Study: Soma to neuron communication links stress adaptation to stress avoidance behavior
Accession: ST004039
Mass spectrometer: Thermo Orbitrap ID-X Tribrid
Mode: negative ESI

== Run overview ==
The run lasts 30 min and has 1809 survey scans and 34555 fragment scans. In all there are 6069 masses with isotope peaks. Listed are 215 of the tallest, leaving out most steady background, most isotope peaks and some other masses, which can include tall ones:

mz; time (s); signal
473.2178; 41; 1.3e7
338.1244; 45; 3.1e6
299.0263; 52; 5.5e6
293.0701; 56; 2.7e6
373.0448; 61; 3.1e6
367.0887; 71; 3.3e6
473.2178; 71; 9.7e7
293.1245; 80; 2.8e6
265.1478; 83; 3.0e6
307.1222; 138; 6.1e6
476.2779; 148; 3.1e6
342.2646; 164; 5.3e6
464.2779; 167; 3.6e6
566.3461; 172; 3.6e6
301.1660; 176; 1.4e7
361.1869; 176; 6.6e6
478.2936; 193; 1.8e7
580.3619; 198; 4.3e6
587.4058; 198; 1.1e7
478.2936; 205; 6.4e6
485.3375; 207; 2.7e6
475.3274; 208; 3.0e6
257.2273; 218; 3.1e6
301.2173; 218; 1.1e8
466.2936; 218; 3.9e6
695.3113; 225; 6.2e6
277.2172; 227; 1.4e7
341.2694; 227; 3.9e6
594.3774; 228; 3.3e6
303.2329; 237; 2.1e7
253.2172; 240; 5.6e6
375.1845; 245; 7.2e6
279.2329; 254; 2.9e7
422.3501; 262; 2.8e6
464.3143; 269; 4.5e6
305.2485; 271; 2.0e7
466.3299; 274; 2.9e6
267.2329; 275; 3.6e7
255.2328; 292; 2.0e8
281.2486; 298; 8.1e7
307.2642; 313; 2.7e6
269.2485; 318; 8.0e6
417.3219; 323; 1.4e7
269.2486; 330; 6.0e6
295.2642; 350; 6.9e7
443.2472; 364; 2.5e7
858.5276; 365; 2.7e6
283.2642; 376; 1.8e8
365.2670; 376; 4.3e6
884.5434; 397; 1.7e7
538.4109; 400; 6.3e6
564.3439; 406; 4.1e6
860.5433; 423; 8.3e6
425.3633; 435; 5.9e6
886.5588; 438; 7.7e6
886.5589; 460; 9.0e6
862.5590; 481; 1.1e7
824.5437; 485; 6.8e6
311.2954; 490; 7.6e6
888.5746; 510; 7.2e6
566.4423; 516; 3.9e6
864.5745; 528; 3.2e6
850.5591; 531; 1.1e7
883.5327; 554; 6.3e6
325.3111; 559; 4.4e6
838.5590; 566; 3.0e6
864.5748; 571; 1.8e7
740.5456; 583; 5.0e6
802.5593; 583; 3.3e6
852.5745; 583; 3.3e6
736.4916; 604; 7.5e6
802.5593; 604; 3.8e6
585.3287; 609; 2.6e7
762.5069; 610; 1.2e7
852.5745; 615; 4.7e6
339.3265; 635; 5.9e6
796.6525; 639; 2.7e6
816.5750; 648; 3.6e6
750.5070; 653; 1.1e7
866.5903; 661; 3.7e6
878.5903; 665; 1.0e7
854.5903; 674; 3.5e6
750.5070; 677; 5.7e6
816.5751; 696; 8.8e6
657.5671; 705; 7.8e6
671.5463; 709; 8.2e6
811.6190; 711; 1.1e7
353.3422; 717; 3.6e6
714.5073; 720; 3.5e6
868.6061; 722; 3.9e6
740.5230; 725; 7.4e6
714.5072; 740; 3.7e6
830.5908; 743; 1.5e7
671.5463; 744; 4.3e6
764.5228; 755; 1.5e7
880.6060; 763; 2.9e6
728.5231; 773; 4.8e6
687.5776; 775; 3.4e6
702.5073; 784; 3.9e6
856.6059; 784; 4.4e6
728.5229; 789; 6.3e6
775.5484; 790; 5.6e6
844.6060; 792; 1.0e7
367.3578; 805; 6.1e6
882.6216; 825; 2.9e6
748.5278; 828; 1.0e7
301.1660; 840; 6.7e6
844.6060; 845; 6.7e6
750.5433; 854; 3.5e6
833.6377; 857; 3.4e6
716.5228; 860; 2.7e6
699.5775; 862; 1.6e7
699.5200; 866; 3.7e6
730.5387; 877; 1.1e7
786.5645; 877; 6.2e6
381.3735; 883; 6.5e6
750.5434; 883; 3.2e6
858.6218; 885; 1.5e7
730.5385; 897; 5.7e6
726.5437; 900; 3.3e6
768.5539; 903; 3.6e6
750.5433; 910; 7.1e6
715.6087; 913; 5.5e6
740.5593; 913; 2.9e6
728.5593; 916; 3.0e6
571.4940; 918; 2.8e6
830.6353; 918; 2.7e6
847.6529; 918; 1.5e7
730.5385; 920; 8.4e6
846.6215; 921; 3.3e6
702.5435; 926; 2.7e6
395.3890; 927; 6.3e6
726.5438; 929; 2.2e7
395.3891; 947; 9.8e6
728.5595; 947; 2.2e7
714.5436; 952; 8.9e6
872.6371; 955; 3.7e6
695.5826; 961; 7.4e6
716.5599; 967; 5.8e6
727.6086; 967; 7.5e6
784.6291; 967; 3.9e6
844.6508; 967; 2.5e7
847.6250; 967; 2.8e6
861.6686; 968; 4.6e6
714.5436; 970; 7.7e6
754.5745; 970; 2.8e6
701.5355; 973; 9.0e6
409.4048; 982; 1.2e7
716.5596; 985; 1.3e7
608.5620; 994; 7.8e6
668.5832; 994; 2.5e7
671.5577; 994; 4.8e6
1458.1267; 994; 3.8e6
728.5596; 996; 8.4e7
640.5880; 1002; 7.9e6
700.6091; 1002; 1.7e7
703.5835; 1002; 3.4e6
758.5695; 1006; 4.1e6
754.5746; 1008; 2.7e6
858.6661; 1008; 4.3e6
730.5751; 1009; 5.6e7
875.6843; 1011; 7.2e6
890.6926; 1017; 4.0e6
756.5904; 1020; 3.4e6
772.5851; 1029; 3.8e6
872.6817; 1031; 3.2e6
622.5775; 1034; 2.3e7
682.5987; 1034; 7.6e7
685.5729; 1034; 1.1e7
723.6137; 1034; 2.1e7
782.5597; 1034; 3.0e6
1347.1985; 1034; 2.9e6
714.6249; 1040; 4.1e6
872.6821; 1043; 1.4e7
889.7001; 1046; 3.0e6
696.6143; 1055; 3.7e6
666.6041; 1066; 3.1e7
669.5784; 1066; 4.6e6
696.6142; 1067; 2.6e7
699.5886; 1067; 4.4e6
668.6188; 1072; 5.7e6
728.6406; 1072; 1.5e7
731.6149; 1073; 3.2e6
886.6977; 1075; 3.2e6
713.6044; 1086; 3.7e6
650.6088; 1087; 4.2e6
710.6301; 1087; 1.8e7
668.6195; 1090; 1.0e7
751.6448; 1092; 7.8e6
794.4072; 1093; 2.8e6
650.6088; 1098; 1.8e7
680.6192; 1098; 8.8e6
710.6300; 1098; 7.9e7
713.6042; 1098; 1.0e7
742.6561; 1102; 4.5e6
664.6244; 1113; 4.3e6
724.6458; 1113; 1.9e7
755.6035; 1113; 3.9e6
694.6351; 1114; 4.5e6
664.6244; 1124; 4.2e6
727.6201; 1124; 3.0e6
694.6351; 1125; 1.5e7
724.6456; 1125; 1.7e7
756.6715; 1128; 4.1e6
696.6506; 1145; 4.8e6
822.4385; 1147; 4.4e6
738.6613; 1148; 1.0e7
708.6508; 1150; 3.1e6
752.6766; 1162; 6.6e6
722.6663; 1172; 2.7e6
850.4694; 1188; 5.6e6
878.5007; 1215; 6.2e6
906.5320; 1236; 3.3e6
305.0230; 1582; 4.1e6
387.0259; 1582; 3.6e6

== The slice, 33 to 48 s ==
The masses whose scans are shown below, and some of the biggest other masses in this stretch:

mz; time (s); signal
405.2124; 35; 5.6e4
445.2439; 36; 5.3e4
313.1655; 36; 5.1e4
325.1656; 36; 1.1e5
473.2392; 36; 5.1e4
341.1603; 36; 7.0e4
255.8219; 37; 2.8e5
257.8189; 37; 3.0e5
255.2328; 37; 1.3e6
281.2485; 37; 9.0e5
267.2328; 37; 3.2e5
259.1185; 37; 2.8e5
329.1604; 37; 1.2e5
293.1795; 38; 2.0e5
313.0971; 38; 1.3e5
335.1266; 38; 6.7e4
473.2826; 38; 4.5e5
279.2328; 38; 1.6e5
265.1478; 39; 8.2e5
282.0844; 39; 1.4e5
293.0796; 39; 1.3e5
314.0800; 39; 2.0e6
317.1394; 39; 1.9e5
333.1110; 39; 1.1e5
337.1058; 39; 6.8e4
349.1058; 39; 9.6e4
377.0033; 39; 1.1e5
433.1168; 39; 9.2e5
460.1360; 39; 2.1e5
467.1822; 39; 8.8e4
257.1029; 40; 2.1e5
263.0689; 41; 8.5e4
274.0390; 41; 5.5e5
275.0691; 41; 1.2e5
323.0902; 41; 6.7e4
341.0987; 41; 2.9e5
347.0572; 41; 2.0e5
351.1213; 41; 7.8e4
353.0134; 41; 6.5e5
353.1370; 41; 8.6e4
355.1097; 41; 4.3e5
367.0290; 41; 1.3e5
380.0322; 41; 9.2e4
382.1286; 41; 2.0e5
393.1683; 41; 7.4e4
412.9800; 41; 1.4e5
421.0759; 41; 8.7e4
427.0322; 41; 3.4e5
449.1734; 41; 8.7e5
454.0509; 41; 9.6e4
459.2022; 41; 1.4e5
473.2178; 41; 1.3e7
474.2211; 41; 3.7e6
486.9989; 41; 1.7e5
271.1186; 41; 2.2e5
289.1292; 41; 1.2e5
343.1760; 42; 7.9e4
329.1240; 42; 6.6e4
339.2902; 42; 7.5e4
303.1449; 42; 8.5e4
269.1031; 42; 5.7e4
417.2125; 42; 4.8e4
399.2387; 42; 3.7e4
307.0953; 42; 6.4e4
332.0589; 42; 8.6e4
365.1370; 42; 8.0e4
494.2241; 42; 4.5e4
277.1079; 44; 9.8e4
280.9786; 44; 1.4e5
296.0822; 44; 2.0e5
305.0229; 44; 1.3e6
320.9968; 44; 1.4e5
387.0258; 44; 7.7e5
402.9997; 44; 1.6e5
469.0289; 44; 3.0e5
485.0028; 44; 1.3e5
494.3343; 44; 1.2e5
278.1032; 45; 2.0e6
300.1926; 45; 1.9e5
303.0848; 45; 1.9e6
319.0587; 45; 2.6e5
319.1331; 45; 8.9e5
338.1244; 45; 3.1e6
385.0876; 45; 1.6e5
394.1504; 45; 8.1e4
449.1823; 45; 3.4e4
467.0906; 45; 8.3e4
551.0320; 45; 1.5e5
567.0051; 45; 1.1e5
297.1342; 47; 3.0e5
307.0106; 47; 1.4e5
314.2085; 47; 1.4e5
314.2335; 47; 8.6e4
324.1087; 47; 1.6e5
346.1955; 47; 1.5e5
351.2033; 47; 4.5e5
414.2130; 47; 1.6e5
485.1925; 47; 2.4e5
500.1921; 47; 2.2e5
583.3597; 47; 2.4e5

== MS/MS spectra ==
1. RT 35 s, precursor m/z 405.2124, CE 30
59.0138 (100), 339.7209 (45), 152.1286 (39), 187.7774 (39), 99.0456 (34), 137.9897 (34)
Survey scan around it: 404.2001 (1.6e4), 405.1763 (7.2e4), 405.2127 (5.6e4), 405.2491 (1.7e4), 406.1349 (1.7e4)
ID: The ion is C19H33O9-. Another ion of the same compound would help confirm this. Some main peaks are unassigned, so the spectrum may be mixed. The spectrum may be mixed.

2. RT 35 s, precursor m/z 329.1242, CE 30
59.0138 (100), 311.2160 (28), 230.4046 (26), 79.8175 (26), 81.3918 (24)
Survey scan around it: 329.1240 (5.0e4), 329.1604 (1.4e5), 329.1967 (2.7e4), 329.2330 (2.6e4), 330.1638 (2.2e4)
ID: Tentative composition C15H21O8-. This scan alone may not settle the call. The spectrum may be mixed.

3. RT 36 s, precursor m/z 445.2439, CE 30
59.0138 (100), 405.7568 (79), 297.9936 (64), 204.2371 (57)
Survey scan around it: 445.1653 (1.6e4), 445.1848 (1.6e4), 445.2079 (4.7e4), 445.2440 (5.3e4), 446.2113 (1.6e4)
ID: Tentative composition C22H37O9-. This scan alone may not settle the call. Some main peaks are unassigned, so the spectrum may be mixed. The spectrum may be mixed.

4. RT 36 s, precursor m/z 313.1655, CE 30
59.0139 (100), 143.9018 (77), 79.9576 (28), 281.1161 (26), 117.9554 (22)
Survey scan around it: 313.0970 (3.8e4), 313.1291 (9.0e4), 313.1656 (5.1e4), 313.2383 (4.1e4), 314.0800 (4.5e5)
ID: Tentative composition C16H25O6-. This scan alone may not settle the call. The spectrum may be mixed.

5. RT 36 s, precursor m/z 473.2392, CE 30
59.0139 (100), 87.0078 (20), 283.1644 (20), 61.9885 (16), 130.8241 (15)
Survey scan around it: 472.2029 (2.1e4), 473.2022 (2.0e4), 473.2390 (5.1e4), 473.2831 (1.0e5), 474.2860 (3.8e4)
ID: Tentative composition C23H37O10-. Another ion of the same compound would help confirm this. The spectrum may be mixed.
Peak assignments: 59.0139 C2H3O2- | 87.0078 C3H3O3-

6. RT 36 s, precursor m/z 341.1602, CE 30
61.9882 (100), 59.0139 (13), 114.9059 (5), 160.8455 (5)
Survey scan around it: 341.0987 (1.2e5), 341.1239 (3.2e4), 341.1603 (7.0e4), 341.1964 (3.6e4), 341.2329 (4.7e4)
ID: Tentative composition C17H25O7-. This scan alone may not settle the call. Some main peaks are unassigned, so the spectrum may be mixed. The spectrum may be mixed.

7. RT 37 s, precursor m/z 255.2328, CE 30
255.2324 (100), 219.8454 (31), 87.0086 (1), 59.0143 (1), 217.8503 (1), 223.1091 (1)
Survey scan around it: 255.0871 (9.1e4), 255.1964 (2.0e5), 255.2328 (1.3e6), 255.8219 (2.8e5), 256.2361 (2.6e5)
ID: The ion is C16H31O2-. This scan alone may not settle the call.

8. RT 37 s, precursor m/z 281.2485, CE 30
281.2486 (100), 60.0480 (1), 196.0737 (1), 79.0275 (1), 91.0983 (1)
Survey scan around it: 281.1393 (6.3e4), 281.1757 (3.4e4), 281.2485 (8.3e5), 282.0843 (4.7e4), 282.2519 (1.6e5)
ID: Tentative composition C18H33O2-. Another ion of the same compound would help confirm this.

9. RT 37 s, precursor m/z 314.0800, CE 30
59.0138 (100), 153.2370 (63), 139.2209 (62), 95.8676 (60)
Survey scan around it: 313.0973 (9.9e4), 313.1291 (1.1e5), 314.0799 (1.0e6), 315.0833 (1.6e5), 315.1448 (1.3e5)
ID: Tentative composition C14H17ClNO5-. Another ion of the same compound would help confirm this. Some main peaks are unassigned, so the spectrum may be mixed.

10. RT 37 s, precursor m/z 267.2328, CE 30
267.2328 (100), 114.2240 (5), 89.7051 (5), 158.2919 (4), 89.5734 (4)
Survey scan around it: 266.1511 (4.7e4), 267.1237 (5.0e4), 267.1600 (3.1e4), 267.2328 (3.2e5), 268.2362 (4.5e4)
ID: The ion is C17H31O2-. This scan alone may not settle the call.

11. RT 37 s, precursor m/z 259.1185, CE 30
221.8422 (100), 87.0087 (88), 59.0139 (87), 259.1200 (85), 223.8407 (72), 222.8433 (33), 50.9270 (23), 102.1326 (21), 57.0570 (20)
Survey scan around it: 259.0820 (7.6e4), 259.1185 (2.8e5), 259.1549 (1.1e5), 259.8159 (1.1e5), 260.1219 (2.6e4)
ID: Likely formula C11H18O4 ([M+HCOO]-, ion C12H19O6-). The spectrum may be mixed.

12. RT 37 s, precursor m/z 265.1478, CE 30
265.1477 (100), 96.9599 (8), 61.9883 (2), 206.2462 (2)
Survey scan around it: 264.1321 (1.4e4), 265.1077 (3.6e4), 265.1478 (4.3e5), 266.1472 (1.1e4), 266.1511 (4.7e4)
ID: Tentative composition C12H25O4S-.
Peak assignments: 96.9599 HO4S- loss of C12H24 | 265.1477 C12H25O4S- (precursor)

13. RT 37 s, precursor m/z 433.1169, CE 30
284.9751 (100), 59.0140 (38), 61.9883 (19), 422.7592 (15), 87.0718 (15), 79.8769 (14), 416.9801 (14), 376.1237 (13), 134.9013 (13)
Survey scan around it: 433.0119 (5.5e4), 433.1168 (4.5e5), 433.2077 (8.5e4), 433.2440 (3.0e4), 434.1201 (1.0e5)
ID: Ranked ion formulas (unconfirmed): C21H22ClN2O6-, score 0.25.

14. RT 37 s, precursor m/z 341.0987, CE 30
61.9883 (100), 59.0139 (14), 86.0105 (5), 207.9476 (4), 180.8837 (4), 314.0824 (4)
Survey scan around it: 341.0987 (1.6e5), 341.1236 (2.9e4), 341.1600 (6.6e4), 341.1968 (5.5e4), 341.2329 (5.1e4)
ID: Tentative composition C14H17N2O8-. This scan alone may not settle the call. The spectrum may be mixed.
Peak assignments: 59.0139 C2H3O2-

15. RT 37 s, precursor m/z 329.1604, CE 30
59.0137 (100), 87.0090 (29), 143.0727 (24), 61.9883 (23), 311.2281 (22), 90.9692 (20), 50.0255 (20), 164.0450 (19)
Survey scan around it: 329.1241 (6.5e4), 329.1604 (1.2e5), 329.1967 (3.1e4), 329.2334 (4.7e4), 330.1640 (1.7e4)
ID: The ion is C16H25O7-. This scan alone may not settle the call. The spectrum may be mixed.
Peak assignments: 59.0137 C2H3O2- | 87.0090 C3H3O3-

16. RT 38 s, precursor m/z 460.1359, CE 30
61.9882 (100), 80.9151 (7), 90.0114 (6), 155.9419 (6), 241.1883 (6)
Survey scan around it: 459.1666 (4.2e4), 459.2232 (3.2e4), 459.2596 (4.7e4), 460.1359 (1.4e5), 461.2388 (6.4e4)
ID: Ranked ion formulas (unconfirmed): C21H22N3O9-, score 0.33.

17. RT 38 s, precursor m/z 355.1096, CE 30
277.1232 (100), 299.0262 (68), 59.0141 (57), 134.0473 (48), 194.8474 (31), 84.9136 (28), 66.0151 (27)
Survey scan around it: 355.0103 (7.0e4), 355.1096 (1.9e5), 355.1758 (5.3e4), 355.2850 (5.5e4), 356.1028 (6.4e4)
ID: The ion is C13H24ClN2O5S-. Another ion of the same compound would help confirm this. The spectrum may be mixed.

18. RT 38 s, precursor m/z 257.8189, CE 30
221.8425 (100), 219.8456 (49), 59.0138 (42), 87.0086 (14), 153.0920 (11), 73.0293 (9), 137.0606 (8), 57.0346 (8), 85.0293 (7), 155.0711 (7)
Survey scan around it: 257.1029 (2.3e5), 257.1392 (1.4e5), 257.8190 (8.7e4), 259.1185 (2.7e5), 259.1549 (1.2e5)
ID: Losses from the precursor: HCl to 221.8425. The spectrum may be mixed.

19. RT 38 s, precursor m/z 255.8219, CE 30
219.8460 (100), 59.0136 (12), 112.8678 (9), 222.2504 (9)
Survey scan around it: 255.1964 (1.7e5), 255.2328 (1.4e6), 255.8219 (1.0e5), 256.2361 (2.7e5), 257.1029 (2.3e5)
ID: Reads as inorganic or metal-containing ion. The spectrum may be mixed.

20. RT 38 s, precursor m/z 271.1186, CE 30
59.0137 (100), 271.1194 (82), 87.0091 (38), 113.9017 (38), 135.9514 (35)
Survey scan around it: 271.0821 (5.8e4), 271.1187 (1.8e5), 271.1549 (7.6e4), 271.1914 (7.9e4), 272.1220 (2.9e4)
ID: Tentative composition C13H19O6-. The spectrum may be mixed.
Peak assignments: 59.0137 C2H3O2- | 87.0091 C3H3O3- loss of C10H16O3 | 271.1194 C13H19O6- (precursor)

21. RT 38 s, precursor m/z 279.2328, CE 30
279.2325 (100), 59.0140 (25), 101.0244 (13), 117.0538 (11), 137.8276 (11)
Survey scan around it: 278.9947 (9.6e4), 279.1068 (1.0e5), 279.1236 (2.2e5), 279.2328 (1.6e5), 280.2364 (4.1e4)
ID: The ion is C18H31O2-. This scan alone may not settle the call. The spectrum may be mixed.

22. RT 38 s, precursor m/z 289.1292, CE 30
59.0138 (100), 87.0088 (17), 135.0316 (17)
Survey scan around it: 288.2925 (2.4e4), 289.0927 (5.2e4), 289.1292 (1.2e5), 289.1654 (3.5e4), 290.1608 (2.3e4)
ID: Tentative composition C13H21O7-. The spectrum may be mixed.
Peak assignments: 59.0138 C2H3O2- | 87.0088 C3H3O3-

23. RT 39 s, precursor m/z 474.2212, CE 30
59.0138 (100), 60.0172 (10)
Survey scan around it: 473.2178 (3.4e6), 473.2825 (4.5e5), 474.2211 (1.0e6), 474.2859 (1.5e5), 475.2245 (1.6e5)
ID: Tentative composition C26H33O8-. The selected precursor is its M+1 isotope peak.

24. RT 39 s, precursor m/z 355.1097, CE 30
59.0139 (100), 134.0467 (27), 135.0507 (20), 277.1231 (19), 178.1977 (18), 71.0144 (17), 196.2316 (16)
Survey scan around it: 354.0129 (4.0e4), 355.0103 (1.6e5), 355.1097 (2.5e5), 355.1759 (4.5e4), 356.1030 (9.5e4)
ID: Likely formula C13H24N2O5S ([M+Cl]-, ion C13H24ClN2O5S-). Another ion of the same compound would help confirm this.
Peak assignments: 59.0139 C2H3O2- | 71.0144 C3H3O2- | 134.0467 C4H8NO4- | 277.1231 C11H21N2O4S- loss of C2H3ClO

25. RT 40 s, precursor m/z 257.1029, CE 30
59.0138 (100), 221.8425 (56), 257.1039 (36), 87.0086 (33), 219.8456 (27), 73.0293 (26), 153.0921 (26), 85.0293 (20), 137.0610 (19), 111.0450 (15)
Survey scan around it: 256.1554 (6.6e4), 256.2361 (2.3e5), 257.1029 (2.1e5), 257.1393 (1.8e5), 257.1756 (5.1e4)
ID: The ion is C12H17O6-.
Peak assignments: 59.0138 C2H3O2- loss of C10H14O4 | 73.0293 C3H5O2- loss of C9H12O4 | 85.0293 C4H5O2- loss of C8H12O4 | 87.0086 C3H3O3- loss of C9H14O3 | 111.0450 C6H7O2- loss of C6H10O4 | 137.0610 C8H9O2- loss of C4H8O4 | 153.0921 C9H13O2- loss of C3H4O4 | 257.1039 C12H17O6- (precursor)

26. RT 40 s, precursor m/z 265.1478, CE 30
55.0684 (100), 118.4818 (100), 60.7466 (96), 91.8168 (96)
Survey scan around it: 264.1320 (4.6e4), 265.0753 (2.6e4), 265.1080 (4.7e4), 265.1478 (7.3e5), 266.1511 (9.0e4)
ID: Tentative composition C12H25O4S-. This scan alone may not settle the call. Some main peaks are unassigned, so the spectrum may be mixed.

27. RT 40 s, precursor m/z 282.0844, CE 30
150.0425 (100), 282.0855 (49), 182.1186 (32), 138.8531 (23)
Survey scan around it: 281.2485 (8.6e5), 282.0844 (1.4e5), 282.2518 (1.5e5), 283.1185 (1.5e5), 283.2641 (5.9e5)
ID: Likely formula C10H13N5O5 ([M-H]-, ion C10H12N5O5-). This scan alone may not settle the call. The spectrum may be mixed.
Ranked candidates for C10H13N5O5 [M-H]-: Guanosine, Nc1nc2c(ncn2C2OC(CO)C(O)C2O)c(=O)[nH]1 (0.11) | Crotonoside, Nc1nc(O)nc2c1ncn2C1OC(CO)C(O)C1O (0.06) | 9-pentofuranosyl-9H-purin-6-amine 1-oxide, N=c1c2ncn(C3OC(CO)C(O)C3O)c2ncn1O (0.04) | none of these (0.79)
Peak assignments: 150.0425 C5H4N5O- loss of C5H8O4 | 282.0855 C10H12N5O5- (precursor)

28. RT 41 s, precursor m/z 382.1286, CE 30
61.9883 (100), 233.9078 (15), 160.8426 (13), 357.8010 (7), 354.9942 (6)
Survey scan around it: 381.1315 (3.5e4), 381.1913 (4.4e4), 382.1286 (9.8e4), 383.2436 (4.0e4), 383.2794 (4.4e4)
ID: Elutes with scan 24, and together they fit one molecule, C13H24N2O5S, as [M+Cl]- there and [M+NO3]- here. Without that clue: Ranked ion formulas (unconfirmed): C21H20NO6-, score 0.28.

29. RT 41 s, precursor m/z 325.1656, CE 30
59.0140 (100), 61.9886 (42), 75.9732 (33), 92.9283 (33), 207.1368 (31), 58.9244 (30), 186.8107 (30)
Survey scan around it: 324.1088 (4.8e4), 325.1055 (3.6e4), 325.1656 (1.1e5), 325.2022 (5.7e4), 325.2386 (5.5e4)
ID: Tentative composition C17H25O6-. This scan alone may not settle the call. The spectrum may be mixed.

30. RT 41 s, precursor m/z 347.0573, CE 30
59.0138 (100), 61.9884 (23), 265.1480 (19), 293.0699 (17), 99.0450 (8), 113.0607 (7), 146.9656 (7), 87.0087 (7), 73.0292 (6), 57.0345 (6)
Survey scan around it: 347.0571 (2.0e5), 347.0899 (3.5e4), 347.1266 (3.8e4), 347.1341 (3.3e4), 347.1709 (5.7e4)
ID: Unknown. The spectrum may be mixed.

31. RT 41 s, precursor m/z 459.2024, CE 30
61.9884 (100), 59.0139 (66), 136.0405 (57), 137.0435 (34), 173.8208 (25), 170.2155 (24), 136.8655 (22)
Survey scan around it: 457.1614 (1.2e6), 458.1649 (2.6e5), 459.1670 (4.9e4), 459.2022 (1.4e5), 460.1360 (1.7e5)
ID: Tentative composition C25H31O8-. This scan alone may not settle the call. Some main peaks are unassigned, so the spectrum may be mixed.

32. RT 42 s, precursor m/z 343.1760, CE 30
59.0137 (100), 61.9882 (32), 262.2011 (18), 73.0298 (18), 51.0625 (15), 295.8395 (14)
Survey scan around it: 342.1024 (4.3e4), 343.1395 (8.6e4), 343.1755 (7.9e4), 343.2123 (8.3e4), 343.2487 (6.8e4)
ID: Tentative composition C17H27O7-. The spectrum may be mixed.
Peak assignments: 59.0137 C2H3O2- | 73.0298 C3H5O2-

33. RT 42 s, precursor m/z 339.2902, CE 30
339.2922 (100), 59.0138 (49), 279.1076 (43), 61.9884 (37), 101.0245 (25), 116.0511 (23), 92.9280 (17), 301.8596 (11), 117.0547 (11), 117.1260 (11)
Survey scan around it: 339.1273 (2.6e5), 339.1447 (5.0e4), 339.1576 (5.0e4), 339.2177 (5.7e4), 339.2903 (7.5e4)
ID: Tentative composition C21H39O3-. This scan alone may not settle the call. The spectrum may be mixed.

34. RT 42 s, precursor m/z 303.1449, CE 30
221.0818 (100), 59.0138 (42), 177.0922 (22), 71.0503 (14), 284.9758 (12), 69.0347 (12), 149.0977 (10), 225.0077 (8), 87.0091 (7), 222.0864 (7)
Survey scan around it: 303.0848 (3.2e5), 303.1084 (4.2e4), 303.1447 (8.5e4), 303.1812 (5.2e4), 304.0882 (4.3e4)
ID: The ion is C14H23O7-. This scan alone may not settle the call. The spectrum may be mixed.
Peak assignments: 59.0138 C2H3O2- | 69.0347 C4H5O- | 71.0503 C4H7O- | 87.0091 C3H3O3- | 149.0977 C10H13O- loss of C4H10O6 | 177.0922 C11H13O2- | 221.0818 C12H13O4-

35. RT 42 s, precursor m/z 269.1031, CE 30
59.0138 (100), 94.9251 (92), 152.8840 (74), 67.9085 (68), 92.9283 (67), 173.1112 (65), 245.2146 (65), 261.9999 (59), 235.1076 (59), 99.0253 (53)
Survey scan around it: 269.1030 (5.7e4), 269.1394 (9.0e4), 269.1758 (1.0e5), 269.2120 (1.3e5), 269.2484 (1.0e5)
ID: Tentative composition C13H17O6-. This scan alone may not settle the call. The spectrum may be mixed.

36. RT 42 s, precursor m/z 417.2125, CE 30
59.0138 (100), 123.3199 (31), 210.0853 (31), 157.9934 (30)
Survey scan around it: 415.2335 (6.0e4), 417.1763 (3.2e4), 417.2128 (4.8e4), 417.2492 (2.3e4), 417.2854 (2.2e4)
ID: Tentative composition C20H33O9-. This scan alone may not settle the call. The spectrum may be mixed.
Peak assignments: 59.0138 C2H3O2-

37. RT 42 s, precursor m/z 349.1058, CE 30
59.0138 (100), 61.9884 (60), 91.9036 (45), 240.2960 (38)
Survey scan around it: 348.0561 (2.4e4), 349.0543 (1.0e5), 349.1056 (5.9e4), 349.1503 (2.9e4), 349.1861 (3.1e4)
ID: Tentative composition C15H22ClO7-. Another ion of the same compound would help confirm this. Some main peaks are unassigned, so the spectrum may be mixed. The spectrum may be mixed.

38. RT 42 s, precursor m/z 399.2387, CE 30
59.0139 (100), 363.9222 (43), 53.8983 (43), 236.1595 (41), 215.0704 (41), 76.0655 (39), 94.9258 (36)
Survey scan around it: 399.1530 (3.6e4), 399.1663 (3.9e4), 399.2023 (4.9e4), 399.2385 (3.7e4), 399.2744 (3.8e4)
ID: Tentative composition C21H35O7-. This scan alone may not settle the call. Some main peaks are unassigned, so the spectrum may be mixed. The spectrum may be mixed.

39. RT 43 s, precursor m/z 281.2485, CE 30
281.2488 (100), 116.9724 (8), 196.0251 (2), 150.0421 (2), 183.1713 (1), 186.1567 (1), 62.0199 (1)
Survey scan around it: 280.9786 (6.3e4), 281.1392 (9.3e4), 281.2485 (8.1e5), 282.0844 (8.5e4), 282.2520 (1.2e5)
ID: Tentative composition C18H33O2-. This scan alone may not settle the call.

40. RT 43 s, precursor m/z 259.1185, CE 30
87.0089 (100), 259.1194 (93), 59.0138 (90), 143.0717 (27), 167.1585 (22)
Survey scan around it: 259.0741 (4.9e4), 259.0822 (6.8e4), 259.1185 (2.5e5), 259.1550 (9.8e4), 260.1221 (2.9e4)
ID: The ion is C12H19O6-.
Peak assignments: 59.0138 C2H3O2- | 87.0089 C3H3O3- loss of C9H16O3 | 143.0717 C7H11O3- loss of C5H8O3 | 259.1194 C12H19O6- (precursor)

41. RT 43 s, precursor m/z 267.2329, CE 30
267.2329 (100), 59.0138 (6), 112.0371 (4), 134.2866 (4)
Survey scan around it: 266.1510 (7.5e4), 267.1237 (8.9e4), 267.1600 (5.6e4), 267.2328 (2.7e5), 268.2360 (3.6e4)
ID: Tentative composition C17H31O2-. Another ion of the same compound would help confirm this.

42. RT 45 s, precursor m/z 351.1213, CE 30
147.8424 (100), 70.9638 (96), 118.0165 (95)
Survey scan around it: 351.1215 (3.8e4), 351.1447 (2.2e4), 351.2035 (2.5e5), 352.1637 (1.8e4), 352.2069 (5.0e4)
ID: Tentative composition C15H24ClO7-. Another ion of the same compound would help confirm this. The spectrum may be mixed.

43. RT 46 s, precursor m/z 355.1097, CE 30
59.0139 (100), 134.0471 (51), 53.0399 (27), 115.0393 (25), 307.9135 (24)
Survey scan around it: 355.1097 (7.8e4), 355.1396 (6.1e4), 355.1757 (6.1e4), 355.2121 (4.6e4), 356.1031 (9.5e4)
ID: Likely formula C13H24N2O5S ([M+Cl]-, ion C13H24ClN2O5S-). Another ion of the same compound would help confirm this.
Peak assignments: 53.0399 C4H5- | 59.0139 C2H3O2- | 115.0393 C5H7O3-

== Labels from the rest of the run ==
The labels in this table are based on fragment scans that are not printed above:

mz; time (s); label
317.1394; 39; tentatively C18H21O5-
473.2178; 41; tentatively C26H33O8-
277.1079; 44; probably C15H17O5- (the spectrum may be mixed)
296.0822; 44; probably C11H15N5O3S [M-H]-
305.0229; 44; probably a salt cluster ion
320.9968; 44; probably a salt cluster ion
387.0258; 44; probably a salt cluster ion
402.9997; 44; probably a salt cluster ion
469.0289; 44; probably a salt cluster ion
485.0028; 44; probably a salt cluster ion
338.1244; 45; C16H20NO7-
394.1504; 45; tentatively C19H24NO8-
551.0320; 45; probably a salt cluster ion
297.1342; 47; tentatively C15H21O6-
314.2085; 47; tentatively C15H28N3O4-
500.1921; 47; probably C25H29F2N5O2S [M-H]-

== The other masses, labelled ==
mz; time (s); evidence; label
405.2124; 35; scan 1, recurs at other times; probably C19H33O9- (the spectrum may be mixed) (perhaps background, or a peak's tail)
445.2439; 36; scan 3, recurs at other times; tentatively C22H37O9- (the spectrum may be mixed) (perhaps background, or a peak's tail)
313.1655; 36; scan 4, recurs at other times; tentatively C16H25O6- (the spectrum may be mixed) (perhaps background, or a peak's tail)
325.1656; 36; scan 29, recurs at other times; tentatively C17H25O6- (the spectrum may be mixed) (perhaps background, or a peak's tail)
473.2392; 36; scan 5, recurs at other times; tentatively C23H37O10- (the spectrum may be mixed) (perhaps background, or a peak's tail)
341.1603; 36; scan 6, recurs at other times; tentatively C17H25O7- (the spectrum may be mixed) (perhaps background, or a peak's tail)
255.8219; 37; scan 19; probably an inorganic or metal-containing ion
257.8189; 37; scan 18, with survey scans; probably an isotope peak of 255.8219
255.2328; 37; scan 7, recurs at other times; probably C16H31O2- (perhaps background, or a peak's tail)
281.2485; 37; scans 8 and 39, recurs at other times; tentatively C18H33O2- (perhaps background, or a peak's tail)
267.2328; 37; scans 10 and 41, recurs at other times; probably C17H31O2- (perhaps background, or a peak's tail)
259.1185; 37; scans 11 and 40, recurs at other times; probably C11H18O4 [M+HCOO]- (the spectrum may be mixed) (perhaps background, or a peak's tail)
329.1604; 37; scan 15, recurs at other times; probably C16H25O7- (the spectrum may be mixed) (perhaps background, or a peak's tail)
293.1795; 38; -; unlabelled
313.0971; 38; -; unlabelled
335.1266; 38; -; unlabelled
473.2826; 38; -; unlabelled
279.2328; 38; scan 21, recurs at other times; probably C18H31O2- (the spectrum may be mixed) (perhaps background, or a peak's tail)
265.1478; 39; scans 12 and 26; tentatively C12H25O4S-
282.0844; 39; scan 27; probably C10H13N5O5 [M-H]- (the spectrum may be mixed)
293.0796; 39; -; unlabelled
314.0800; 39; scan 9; tentatively C14H17ClNO5- (the spectrum may be mixed)
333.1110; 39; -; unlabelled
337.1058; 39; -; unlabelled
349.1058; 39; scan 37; tentatively C15H22ClO7- (the spectrum may be mixed)
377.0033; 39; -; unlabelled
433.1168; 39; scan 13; unlabelled
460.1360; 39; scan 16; unlabelled
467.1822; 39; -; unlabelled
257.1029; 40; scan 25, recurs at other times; C12H17O6- (perhaps background, or a peak's tail)
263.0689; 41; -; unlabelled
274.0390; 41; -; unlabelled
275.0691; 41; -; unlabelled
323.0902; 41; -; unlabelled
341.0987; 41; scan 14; tentatively C14H17N2O8- (the spectrum may be mixed)
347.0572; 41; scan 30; unlabelled
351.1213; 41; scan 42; tentatively C15H24ClO7- (the spectrum may be mixed)
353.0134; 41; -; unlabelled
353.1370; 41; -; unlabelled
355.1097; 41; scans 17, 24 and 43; probably C13H24N2O5S [M+Cl]-
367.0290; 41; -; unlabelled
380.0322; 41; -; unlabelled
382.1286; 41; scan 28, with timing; probably [M+NO3]- of the molecule that gives 355.1097 (C13H24N2O5S)
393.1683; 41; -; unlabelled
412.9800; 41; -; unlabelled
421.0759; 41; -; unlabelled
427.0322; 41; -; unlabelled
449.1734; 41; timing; probably [M+Cl]- of the molecule that gives 473.2178 (tentatively C24H30O6)
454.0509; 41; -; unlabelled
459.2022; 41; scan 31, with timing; probably [M+HCOO]- of the molecule that gives 473.2178 (tentatively C24H30O6)
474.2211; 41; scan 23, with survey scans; probably an isotope peak of 473.2178
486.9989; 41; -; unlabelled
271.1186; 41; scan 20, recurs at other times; tentatively C13H19O6- (the spectrum may be mixed) (perhaps background, or a peak's tail)
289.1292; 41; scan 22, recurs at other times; tentatively C13H21O7- (the spectrum may be mixed) (perhaps background, or a peak's tail)
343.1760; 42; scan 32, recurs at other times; tentatively C17H27O7- (the spectrum may be mixed) (perhaps background, or a peak's tail)
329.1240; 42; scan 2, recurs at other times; tentatively C15H21O8- (the spectrum may be mixed) (perhaps background, or a peak's tail)
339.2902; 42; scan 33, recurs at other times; tentatively C21H39O3- (the spectrum may be mixed) (perhaps background, or a peak's tail)
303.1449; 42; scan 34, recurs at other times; probably C14H23O7- (the spectrum may be mixed) (perhaps background, or a peak's tail)
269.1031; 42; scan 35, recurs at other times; tentatively C13H17O6- (the spectrum may be mixed) (perhaps background, or a peak's tail)
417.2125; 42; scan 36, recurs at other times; tentatively C20H33O9- (the spectrum may be mixed) (perhaps background, or a peak's tail)
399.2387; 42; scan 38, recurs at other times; tentatively C21H35O7- (the spectrum may be mixed) (perhaps background, or a peak's tail)
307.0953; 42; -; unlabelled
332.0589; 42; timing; probably [M+Cl]- of the molecule that gives 296.0822 (C11H15N5O3S)
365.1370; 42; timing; probably [M+HCOO]- of the molecule that gives 355.1097 (C13H24N2O5S)
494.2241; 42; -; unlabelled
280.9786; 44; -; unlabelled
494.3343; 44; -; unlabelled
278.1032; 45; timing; probably [M-H]- of the molecule that gives 338.1244 (C14H17NO5)
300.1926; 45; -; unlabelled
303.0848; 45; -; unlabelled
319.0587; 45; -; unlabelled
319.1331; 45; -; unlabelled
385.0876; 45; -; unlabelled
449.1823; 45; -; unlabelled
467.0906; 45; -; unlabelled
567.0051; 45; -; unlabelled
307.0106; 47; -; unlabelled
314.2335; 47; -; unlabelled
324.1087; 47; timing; probably [M+HCOO]- of the molecule that gives 338.1244 (C14H17NO5)
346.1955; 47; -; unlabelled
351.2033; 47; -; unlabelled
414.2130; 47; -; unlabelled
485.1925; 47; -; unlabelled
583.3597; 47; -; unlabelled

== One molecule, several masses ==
- At 41 s, 3 masses probably come from one molecule, C13H24N2O5S: 355.1097 [M+Cl]-, 365.1370 [M+HCOO]- and 382.1286 [M+NO3]-.
- At 41 s, 3 masses probably come from one molecule, C24H30O6: 473.2178 [M+CH3COO]-, 459.2022 [M+HCOO]- and 449.1734 [M+Cl]-.
- At 44 s, 2 masses probably come from one molecule, C11H15N5O3S: 296.0822 [M-H]- and 332.0589 [M+Cl]-.
- At 45 s, 3 masses probably come from one molecule, C14H17NO5: 338.1244 [M+CH3COO]-, 278.1032 [M-H]- and 324.1087 [M+HCOO]-.